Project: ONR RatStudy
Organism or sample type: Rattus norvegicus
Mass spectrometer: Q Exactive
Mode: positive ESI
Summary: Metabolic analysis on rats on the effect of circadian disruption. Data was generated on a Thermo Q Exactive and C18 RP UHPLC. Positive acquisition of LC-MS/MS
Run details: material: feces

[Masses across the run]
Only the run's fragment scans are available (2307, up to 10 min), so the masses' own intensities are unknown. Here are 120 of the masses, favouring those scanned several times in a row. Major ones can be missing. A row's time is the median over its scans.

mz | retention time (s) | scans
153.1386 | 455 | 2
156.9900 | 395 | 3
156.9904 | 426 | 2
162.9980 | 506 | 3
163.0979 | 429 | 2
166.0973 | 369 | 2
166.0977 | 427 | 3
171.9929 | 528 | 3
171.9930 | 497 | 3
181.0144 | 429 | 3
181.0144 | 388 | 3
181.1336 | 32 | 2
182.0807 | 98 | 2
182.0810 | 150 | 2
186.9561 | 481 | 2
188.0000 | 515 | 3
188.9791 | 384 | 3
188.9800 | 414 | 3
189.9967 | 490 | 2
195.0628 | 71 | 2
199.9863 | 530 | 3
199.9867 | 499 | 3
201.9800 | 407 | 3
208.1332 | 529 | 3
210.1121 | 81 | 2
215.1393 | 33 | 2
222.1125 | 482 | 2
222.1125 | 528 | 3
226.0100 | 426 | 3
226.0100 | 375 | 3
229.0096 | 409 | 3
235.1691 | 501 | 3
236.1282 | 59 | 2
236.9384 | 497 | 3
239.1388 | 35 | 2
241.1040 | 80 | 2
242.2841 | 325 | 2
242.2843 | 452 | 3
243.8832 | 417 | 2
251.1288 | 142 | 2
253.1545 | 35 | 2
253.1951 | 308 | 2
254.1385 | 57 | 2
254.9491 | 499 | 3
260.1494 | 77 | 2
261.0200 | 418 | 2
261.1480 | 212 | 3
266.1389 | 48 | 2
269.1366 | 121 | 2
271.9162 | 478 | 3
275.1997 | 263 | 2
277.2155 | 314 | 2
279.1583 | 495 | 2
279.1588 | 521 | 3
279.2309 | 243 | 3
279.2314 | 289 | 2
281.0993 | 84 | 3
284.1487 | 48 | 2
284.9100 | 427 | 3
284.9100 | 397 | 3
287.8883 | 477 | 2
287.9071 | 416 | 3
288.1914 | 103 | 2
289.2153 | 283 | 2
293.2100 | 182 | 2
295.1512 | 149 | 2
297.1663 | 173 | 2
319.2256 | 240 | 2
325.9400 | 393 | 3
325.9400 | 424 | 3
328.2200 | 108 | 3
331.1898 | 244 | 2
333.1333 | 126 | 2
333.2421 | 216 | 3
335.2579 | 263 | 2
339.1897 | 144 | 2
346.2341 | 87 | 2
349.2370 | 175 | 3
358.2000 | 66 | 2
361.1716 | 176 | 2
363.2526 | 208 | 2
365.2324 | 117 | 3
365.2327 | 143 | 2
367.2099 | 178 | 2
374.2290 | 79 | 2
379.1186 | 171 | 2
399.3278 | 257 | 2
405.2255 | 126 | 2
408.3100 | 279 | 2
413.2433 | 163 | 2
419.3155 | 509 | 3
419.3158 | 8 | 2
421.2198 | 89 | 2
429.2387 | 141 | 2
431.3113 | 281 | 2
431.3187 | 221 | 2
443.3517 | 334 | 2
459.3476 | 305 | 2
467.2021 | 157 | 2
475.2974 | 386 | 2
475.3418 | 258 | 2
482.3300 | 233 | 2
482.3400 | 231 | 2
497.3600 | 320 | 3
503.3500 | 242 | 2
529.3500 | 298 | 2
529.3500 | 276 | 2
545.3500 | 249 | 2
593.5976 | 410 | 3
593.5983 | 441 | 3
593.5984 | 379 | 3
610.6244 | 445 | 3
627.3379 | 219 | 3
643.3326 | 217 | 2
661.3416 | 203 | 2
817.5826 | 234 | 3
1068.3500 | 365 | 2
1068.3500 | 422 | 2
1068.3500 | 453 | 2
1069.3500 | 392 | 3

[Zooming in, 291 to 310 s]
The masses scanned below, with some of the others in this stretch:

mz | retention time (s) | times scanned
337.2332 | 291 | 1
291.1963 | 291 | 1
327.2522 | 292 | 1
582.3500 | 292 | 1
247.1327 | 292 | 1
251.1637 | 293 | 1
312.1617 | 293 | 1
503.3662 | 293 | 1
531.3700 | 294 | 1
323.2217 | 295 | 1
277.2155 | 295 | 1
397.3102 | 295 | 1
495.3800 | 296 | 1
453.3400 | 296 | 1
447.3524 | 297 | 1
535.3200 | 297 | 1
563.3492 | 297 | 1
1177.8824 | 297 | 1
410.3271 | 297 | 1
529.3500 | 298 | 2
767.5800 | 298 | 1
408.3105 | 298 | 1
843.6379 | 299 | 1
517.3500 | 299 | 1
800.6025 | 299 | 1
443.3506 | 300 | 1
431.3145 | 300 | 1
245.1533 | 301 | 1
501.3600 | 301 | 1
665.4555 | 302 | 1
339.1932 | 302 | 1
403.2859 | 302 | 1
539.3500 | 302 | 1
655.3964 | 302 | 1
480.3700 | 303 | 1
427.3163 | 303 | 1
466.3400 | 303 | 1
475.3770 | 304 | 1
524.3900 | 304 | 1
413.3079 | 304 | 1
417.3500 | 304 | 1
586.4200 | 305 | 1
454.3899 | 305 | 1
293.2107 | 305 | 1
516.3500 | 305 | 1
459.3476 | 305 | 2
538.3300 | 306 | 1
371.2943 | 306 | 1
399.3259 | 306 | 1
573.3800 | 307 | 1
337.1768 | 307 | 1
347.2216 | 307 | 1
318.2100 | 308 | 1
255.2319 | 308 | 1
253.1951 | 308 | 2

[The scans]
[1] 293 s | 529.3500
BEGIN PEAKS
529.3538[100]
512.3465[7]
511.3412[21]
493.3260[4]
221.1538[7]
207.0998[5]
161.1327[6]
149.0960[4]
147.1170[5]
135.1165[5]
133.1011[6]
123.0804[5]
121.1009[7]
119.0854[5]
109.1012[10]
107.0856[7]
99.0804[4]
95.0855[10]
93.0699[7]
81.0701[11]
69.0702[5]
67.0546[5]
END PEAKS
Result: Ion C30H50NaO6+, likely [M+Na]+ of C30H50O6; structure open.
Possible structures for C30H50O6 [M+Na]+ (probability):
CC(=CC1C(C(C)=CCC(O)CC(O)C(C)CC(C)C)C(C)=CC2(C)C(O)CC(O)C(C)C12)C(=O)O (in silico): 0.05
Levantilide B, CCC(=O)CCCC1OC(=O)C=CC=CCC(O)CC(O)C(C)C(O)C(C)CC(C)=CC(C)CC1C: 0.03
CC(=CC1C(C(C)=CCC(O)CC(O)C(C)CC(C)C)C(C)=CC2(C)C(O)C(O)CC(C)C12)C(=O)O (in silico): 0.03
other: 0.89
Fragment ions:
67.0546 = C5H7+
69.0702 = C5H9+
81.0701 = C6H9+
93.0699 = C7H9+
95.0855 = C7H11+
99.0804 = C6H11O+
107.0856 = C8H11+
109.1012 = C8H13+
119.0854 = C9H11+
123.0804 = C8H11O+
133.1011 = C10H13+
135.1165 = C10H15+
147.1170 = C11H15+
149.0960 = C10H13O+
161.1327 = C12H17+
207.0998 = C10H16NaO3+
221.1538 = C14H21O2+
511.3412 = C30H48NaO5+ (loss of H2O)
529.3538 = C30H50NaO6+ (precursor)

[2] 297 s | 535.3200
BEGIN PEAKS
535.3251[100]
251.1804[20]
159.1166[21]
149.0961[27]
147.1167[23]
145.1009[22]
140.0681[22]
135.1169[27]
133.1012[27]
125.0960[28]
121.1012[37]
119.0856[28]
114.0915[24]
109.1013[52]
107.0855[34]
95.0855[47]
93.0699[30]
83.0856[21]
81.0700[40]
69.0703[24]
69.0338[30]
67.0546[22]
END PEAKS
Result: Small ions: 159.1166 C12H15+, 147.1167 C11H15+, 145.1009 C11H13+, 135.1169 C10H15+, 133.1012 C10H13+, 119.0856 C9H11+, 109.1013 C8H13+, 107.0855 C8H11+, 95.0855 C7H11+, 93.0699 C7H9+, 83.0856 C6H11+, 81.0700 C6H9+, 69.0703 C5H9+, 67.0546 C5H7+. No formula scored well. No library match.

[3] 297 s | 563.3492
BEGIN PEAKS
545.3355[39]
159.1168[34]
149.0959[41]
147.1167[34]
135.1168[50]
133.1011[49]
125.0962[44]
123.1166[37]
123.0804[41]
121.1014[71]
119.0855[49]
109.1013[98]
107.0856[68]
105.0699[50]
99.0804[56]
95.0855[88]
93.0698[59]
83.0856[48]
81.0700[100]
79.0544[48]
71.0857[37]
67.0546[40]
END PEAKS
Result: Ranked ion formulas (unconfirmed): C32H52O6P+, score 0.78; C34H47N2O5+, score 0.20. Top candidate: [M+H]+ of C32H51O6P. If C32H52O6P+: assigned ions: 545.3355 C32H50O5P+, 159.1168 C12H15+, 149.0959 C10H13O+, 147.1167 C11H15+, 135.1168 C10H15+, 133.1011 C10H13+, 125.0962 C8H13O+, 123.1166 C9H15+, 123.0804 C8H11O+, 119.0855 C9H11+, 109.1013 C8H13+, 107.0856 C8H11+, 105.0699 C8H9+, 99.0804 C6H11O+, 95.0855 C7H11+, 93.0698 C7H9+, 83.0856 C6H11+, 81.0700 C6H9+, 79.0544 C6H7+, 71.0857 C5H11+, 67.0546 C5H7+. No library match.

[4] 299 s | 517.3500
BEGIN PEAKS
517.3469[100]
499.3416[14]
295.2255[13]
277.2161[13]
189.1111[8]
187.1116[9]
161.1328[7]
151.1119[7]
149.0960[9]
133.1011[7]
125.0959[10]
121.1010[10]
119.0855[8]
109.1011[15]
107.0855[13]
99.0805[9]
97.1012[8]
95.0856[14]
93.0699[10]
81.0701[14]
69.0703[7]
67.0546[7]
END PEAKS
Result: Ion C29H50NaO6+, likely [M+Na]+ of C29H50O6; structure open.
Fragment ions:
67.0546 = C5H7+
69.0703 = C5H9+
81.0701 = C6H9+
93.0699 = C7H9+
95.0856 = C7H11+
97.1012 = C7H13+
99.0805 = C6H11O+
107.0855 = C8H11+
109.1011 = C8H13+
119.0855 = C9H11+
125.0959 = C8H13O+
133.1011 = C10H13+
149.0960 = C10H13O+
151.1119 = C10H15O+
161.1328 = C12H17+
187.1116 = C13H15O+
189.1111 = C9H17O4+
499.3416 = C29H48NaO5+ (loss of H2O)
517.3469 = C29H50NaO6+ (precursor)

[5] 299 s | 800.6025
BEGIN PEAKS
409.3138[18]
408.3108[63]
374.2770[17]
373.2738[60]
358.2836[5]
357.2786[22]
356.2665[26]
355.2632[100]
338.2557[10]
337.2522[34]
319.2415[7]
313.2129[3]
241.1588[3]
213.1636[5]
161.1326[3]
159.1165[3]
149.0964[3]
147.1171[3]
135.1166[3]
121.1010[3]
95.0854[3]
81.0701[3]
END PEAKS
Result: Ion formula probably C48H82NO8+. This ion alone may not settle the call.
Fragment ions:
213.1636 = C16H21+
319.2415 = C24H31+
337.2522 = C24H33O+
355.2632 = C24H35O2+
357.2786 = C24H37O2+
373.2738 = C24H37O3+
408.3108 = C24H42NO4+

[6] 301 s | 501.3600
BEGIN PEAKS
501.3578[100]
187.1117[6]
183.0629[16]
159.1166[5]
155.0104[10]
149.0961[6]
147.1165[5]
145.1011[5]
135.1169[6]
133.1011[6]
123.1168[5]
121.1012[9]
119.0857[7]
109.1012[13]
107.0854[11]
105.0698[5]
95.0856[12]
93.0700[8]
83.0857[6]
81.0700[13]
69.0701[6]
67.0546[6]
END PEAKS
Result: Small ions: 159.1166 C12H15+, 147.1165 C11H15+, 145.1011 C11H13+, 135.1169 C10H15+, 133.1011 C10H13+, 123.1168 C9H15+, 119.0857 C9H11+, 109.1012 C8H13+, 107.0854 C8H11+, 105.0698 C8H9+, 95.0856 C7H11+, 93.0700 C7H9+, 83.0857 C6H11+, 81.0700 C6H9+, 69.0701 C5H9+, 67.0546 C5H7+. No formula scored well. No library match.

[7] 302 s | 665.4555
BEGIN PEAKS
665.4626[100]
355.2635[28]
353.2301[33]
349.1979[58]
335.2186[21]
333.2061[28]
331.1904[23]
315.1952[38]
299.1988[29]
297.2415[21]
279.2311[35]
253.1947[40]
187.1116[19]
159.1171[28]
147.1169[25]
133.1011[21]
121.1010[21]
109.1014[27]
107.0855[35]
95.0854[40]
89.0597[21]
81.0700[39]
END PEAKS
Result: Small ions: 159.1171 C12H15+, 147.1169 C11H15+, 133.1011 C10H13+, 109.1014 C8H13+, 107.0855 C8H11+, 95.0854 C7H11+, 89.0597 C4H9O2+, 81.0700 C6H9+. No formula scored well. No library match.

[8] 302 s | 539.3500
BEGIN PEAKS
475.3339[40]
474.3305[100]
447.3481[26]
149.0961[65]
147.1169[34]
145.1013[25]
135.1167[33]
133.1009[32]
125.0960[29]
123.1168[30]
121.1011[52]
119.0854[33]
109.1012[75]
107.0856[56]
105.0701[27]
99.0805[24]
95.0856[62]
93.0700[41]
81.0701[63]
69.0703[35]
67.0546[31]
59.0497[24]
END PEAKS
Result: Ion formula probably C30H52O6P+.
Fragment ions:
59.0497 = C3H7O+
67.0546 = C5H7+
69.0703 = C5H9+
81.0701 = C6H9+
93.0700 = C7H9+
95.0856 = C7H11+
99.0805 = C6H11O+
105.0701 = C8H9+
107.0856 = C8H11+
109.1012 = C8H13+
119.0854 = C9H11+
123.1168 = C9H15+
125.0960 = C8H13O+
133.1009 = C10H13+
135.1167 = C10H15+
145.1013 = C11H13+
147.1169 = C11H15+
149.0961 = C10H13O+

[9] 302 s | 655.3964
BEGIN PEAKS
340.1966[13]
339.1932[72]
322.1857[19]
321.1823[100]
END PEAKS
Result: Ion formula probably C40H56NaO6+.
Fragment ions:
321.1823 = C20H26NaO2+

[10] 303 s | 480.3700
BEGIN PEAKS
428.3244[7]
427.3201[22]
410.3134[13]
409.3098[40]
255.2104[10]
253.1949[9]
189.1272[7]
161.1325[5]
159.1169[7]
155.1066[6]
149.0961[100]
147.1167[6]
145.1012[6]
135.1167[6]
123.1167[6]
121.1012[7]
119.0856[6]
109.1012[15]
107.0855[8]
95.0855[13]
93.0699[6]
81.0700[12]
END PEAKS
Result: Ion formula probably C28H50NO5+. This scan alone may not settle the call.
Fragment ions:
81.0700 = C6H9+
93.0699 = C7H9+
95.0855 = C7H11+
107.0855 = C8H11+
109.1012 = C8H13+
119.0856 = C9H11+
123.1167 = C9H15+
135.1167 = C10H15+
145.1012 = C11H13+
147.1167 = C11H15+
149.0961 = C10H13O+
155.1066 = C9H15O2+
159.1169 = C12H15+
161.1325 = C12H17+
189.1272 = C13H17O+
253.1949 = C19H25+
255.2104 = C19H27+
409.3098 = C28H41O2+
427.3201 = C28H43O3+ (loss of 2 H2O + NH3)

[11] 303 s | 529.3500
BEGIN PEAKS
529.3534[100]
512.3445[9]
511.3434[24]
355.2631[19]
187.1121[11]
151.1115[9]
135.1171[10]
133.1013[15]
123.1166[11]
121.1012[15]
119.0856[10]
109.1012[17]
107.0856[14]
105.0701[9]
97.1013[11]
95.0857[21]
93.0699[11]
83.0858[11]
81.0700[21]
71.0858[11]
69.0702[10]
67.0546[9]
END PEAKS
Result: Ion C30H50NaO6+, likely [M+Na]+ of C30H50O6; structure open. This scan alone may not settle the call.
Fragment ions:
67.0546 = C5H7+
69.0702 = C5H9+
71.0858 = C5H11+
81.0700 = C6H9+
83.0858 = C6H11+
93.0699 = C7H9+
95.0857 = C7H11+
97.1013 = C7H13+
105.0701 = C8H9+
107.0856 = C8H11+
109.1012 = C8H13+
119.0856 = C9H11+
123.1166 = C9H15+
133.1013 = C10H13+
135.1171 = C10H15+
151.1115 = C10H15O+
187.1121 = C13H15O+
511.3434 = C30H48NaO5+ (loss of H2O)
529.3534 = C30H50NaO6+ (precursor)

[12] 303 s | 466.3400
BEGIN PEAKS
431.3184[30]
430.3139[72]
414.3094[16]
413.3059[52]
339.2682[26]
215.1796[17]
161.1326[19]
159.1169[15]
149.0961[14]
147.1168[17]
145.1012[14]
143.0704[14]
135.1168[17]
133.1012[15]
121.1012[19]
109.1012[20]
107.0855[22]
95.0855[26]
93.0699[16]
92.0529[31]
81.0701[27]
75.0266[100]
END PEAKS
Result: Small ions: 161.1326 C12H17+, 159.1169 C12H15+, 147.1168 C11H15+, 145.1012 C11H13+, 135.1168 C10H15+, 133.1012 C10H13+, 109.1012 C8H13+, 107.0855 C8H11+, 95.0855 C7H11+, 93.0699 C7H9+, 81.0701 C6H9+. No formula scored well. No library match.

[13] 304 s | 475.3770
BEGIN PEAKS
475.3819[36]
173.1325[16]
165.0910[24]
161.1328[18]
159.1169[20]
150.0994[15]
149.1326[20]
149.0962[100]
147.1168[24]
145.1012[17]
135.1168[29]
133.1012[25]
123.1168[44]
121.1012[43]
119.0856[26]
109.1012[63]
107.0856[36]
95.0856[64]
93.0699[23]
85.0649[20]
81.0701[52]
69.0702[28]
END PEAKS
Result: Ion C30H51O4+, likely [M+H]+ of C30H50O4; structure open. Likely class: Prenol lipids.
Fragment ions:
69.0702 = C5H9+
81.0701 = C6H9+
85.0649 = C5H9O+
93.0699 = C7H9+
95.0856 = C7H11+
107.0856 = C8H11+
109.1012 = C8H13+
119.0856 = C9H11+
123.1168 = C9H15+
133.1012 = C10H13+
135.1168 = C10H15+
145.1012 = C11H13+
147.1168 = C11H15+
149.0962 = C10H13O+
149.1326 = C11H17+
159.1169 = C12H15+
161.1328 = C12H17+
165.0910 = C10H13O2+
173.1325 = C13H17+
475.3819 = C30H51O4+ (precursor)

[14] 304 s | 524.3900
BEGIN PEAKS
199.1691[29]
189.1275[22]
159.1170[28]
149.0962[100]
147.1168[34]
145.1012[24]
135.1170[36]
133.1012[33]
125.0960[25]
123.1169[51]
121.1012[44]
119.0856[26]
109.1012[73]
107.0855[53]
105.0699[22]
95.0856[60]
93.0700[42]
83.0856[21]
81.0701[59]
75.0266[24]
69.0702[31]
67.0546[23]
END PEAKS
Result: Small ions: 159.1170 C12H15+, 147.1168 C11H15+, 145.1012 C11H13+, 135.1170 C10H15+, 133.1012 C10H13+, 123.1169 C9H15+, 119.0856 C9H11+, 109.1012 C8H13+, 107.0855 C8H11+, 105.0699 C8H9+, 95.0856 C7H11+, 93.0700 C7H9+, 83.0856 C6H11+, 81.0701 C6H9+, 69.0702 C5H9+, 67.0546 C5H7+. Ranked ion formulas (unconfirmed): C37H50NO+, score 0.29; C34H54NOS+, score 0.13. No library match.

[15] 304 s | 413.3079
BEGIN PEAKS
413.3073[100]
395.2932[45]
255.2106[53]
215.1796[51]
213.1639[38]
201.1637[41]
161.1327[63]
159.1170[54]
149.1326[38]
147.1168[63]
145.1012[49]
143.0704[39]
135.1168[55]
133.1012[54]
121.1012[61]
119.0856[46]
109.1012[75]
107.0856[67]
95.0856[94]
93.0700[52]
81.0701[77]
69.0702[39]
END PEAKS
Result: Ion formula probably C27H41O3+. This scan alone may not settle the call.
Fragment ions:
69.0702 = C5H9+
81.0701 = C6H9+
93.0700 = C7H9+
95.0856 = C7H11+
107.0856 = C8H11+
109.1012 = C8H13+
119.0856 = C9H11+
133.1012 = C10H13+
135.1168 = C10H15+
143.0704 = C7H11O3+
145.1012 = C11H13+
147.1168 = C11H15+
149.1326 = C11H17+
159.1170 = C12H15+
161.1327 = C12H17+
201.1637 = C15H21+
213.1639 = C16H21+
215.1796 = C16H23+
255.2106 = C19H27+
395.2932 = C27H39O2+ (loss of H2O)
413.3073 = C27H41O3+ (precursor)

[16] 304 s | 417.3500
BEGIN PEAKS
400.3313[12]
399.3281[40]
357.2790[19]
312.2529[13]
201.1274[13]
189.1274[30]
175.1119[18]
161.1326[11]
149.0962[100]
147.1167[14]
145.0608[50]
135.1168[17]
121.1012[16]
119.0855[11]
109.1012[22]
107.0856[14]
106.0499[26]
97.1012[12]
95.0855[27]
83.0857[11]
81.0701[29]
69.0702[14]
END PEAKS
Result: Small ions: 161.1326 C12H17+, 147.1167 C11H15+, 135.1168 C10H15+, 119.0855 C9H11+, 109.1012 C8H13+, 107.0856 C8H11+, 106.0499 C3H8NO3+, 97.1012 C7H13+, 95.0855 C7H11+, 83.0857 C6H11+, 81.0701 C6H9+, 69.0702 C5H9+. No formula scored well. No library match.

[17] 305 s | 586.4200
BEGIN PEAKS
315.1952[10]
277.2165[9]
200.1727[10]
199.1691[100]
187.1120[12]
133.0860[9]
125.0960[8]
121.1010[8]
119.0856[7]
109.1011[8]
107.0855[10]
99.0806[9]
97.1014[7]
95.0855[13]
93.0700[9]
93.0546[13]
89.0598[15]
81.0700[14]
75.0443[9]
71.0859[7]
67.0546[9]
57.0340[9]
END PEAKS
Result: Ion formula probably C28H60NO11+. This scan alone may not settle the call.
Fragment ions:
57.0340 = C3H5O+
67.0546 = C5H7+
71.0859 = C5H11+
75.0443 = C3H7O2+
81.0700 = C6H9+
89.0598 = C4H9O2+
93.0546 = C3H9O3+
93.0700 = C7H9+
95.0855 = C7H11+
97.1014 = C7H13+
99.0806 = C6H11O+
107.0855 = C8H11+
109.1011 = C8H13+
119.0856 = C9H11+
125.0960 = C8H13O+
133.0860 = C6H13O3+
187.1120 = C13H15O+
199.1691 = C12H23O2+
277.2165 = C18H29O2+
315.1952 = C20H27O3+

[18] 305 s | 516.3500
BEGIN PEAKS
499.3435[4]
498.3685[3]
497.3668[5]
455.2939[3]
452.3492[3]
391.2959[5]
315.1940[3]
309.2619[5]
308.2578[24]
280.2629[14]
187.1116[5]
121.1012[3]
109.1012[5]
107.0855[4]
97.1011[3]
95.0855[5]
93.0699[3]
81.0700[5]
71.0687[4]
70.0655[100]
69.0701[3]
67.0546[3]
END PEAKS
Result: Small ions: 109.1012 C8H13+, 95.0855 C7H11+, 81.0700 C6H9+, 70.0655 C4H8N+. No formula scored well. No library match.

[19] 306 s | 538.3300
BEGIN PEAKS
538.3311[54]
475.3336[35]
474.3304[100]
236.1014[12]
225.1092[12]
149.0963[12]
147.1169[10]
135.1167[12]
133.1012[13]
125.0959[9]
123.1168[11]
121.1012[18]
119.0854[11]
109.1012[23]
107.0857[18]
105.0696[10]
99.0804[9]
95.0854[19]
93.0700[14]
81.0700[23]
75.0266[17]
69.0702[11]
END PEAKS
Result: Small ions: 147.1169 C11H15+, 135.1167 C10H15+, 133.1012 C10H13+, 123.1168 C9H15+, 119.0854 C9H11+, 109.1012 C8H13+, 107.0857 C8H11+, 105.0696 C8H9+, 95.0854 C7H11+, 93.0700 C7H9+, 81.0700 C6H9+, 69.0702 C5H9+. No formula scored well. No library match.

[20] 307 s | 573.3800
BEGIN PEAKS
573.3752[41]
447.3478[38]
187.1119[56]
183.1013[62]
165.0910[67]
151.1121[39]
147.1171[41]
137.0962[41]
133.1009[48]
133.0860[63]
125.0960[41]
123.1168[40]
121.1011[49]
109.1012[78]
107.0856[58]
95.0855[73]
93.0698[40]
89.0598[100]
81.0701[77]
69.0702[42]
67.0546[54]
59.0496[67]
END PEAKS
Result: Small ions: 147.1171 C11H15+, 133.1009 C10H13+, 123.1168 C9H15+, 109.1012 C8H13+, 107.0856 C8H11+, 95.0855 C7H11+, 93.0698 C7H9+, 89.0598 C4H9O2+, 81.0701 C6H9+, 69.0702 C5H9+, 67.0546 C5H7+, 59.0496 C3H7O+. Ranked ion formulas (unconfirmed): C34H53O7+, score 0.34. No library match. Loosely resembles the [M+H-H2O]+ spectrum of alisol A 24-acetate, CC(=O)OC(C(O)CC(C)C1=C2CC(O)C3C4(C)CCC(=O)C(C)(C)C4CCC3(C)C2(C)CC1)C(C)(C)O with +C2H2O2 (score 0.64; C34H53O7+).

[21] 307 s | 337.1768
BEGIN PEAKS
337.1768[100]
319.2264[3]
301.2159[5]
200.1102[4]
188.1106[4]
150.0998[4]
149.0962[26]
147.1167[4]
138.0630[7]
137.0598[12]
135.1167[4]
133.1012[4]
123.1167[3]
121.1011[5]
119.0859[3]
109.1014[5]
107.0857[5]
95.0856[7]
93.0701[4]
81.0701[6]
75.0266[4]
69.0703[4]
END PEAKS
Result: Tentatively 4-Oxoretinoic acid, CC(C=CC1=C(C)C(=O)CCC1(C)C)=CC=CC(C)=CC(=O)O or a related isomer (C20H26O3, [M+Na]+). This scan alone may not settle the call.
Possible structures for C20H26O3 [M+Na]+ (probability):
4-Oxoretinoic acid, CC(C=CC1=C(C)C(=O)CCC1(C)C)=CC=CC(C)=CC(=O)O: 0.28
CC(C)C1=C2C3CC=C(C=O)CC(=O)C3(C)CCC2(C=O)CC1: 0.04
Momilactone A, C=CC1(C)CCC2C(=CC3OC(=O)C4(C)C(=O)CCC2(C)C34)C1: 0.04
DACP analog of retinoic acid, CC(=O)C1=C(C=CC(C)=CC=CC(C)=CC(=O)O)C(C)(C)CC1: 0.03
other: 0.61
Fragment ions:
69.0703 = C5H9+
81.0701 = C6H9+
93.0701 = C7H9+
95.0856 = C7H11+
107.0857 = C8H11+
109.1014 = C8H13+
119.0859 = C9H11+
123.1167 = C9H15+
133.1012 = C10H13+
135.1167 = C10H15+
137.0598 = C8H9O2+
147.1167 = C11H15+
149.0962 = C10H13O+
337.1768 = C20H26NaO3+ (precursor)

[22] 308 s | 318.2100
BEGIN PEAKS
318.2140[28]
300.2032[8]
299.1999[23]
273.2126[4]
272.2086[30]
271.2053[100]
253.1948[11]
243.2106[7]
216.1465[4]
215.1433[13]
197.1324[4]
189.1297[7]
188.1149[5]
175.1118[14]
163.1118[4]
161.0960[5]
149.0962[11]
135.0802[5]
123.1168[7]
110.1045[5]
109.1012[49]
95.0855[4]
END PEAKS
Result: Small ions: 123.1168 C9H15+, 109.1012 C8H13+. No formula scored well. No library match.

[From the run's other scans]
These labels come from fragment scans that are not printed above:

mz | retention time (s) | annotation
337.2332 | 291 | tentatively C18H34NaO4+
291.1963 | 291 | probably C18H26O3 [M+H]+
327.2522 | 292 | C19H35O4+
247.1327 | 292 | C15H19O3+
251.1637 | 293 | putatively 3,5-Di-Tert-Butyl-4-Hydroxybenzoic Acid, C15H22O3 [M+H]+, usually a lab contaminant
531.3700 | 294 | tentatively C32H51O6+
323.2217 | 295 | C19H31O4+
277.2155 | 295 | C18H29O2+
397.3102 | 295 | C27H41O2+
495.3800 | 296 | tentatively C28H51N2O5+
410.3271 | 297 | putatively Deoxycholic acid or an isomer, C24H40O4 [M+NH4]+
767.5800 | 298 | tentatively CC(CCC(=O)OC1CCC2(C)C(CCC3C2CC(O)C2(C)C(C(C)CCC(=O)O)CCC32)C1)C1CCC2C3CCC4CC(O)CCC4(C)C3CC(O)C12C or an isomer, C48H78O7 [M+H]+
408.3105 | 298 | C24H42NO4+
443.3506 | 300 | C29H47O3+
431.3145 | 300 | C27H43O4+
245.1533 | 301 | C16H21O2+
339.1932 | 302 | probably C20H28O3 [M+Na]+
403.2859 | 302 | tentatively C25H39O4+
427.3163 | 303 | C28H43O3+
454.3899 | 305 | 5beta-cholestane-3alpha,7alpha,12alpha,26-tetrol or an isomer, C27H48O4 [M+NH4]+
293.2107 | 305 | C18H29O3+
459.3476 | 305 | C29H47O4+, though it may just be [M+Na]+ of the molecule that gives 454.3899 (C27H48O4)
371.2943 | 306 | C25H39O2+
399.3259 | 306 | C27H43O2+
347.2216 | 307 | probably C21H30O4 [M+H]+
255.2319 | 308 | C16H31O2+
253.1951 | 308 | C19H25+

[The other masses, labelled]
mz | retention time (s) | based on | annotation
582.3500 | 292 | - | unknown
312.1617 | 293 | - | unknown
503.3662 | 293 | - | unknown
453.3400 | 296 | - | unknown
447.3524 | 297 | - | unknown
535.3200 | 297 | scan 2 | unknown
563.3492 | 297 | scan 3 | unknown
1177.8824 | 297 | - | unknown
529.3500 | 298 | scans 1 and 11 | probably C30H50O6 [M+Na]+
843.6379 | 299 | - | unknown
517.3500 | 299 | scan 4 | probably C29H50O6 [M+Na]+
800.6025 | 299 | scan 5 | tentatively C48H82NO8+
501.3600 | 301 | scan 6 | unknown
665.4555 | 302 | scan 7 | unknown
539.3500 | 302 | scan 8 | tentatively C30H52O6P+
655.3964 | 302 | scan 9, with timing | probably [2M+Na]+ of the molecule that gives 339.1932 (C20H28O3)
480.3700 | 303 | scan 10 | tentatively C28H50NO5+
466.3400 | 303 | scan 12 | unknown
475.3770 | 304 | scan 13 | probably C30H50O4 [M+H]+
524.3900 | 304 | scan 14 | unknown
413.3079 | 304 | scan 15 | tentatively C27H41O3+
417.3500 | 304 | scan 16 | unknown
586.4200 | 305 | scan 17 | tentatively C28H60NO11+
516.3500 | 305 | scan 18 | unknown
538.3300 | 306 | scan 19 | unknown
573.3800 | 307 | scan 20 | unknown
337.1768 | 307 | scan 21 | tentatively 4-Oxoretinoic acid or an isomer, C20H26O3 [M+Na]+
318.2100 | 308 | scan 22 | unknown

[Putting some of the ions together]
- At 302 s, 2 masses probably come from one molecule, C20H28O3: 339.1932 [M+Na]+ and 655.3964 [2M+Na]+.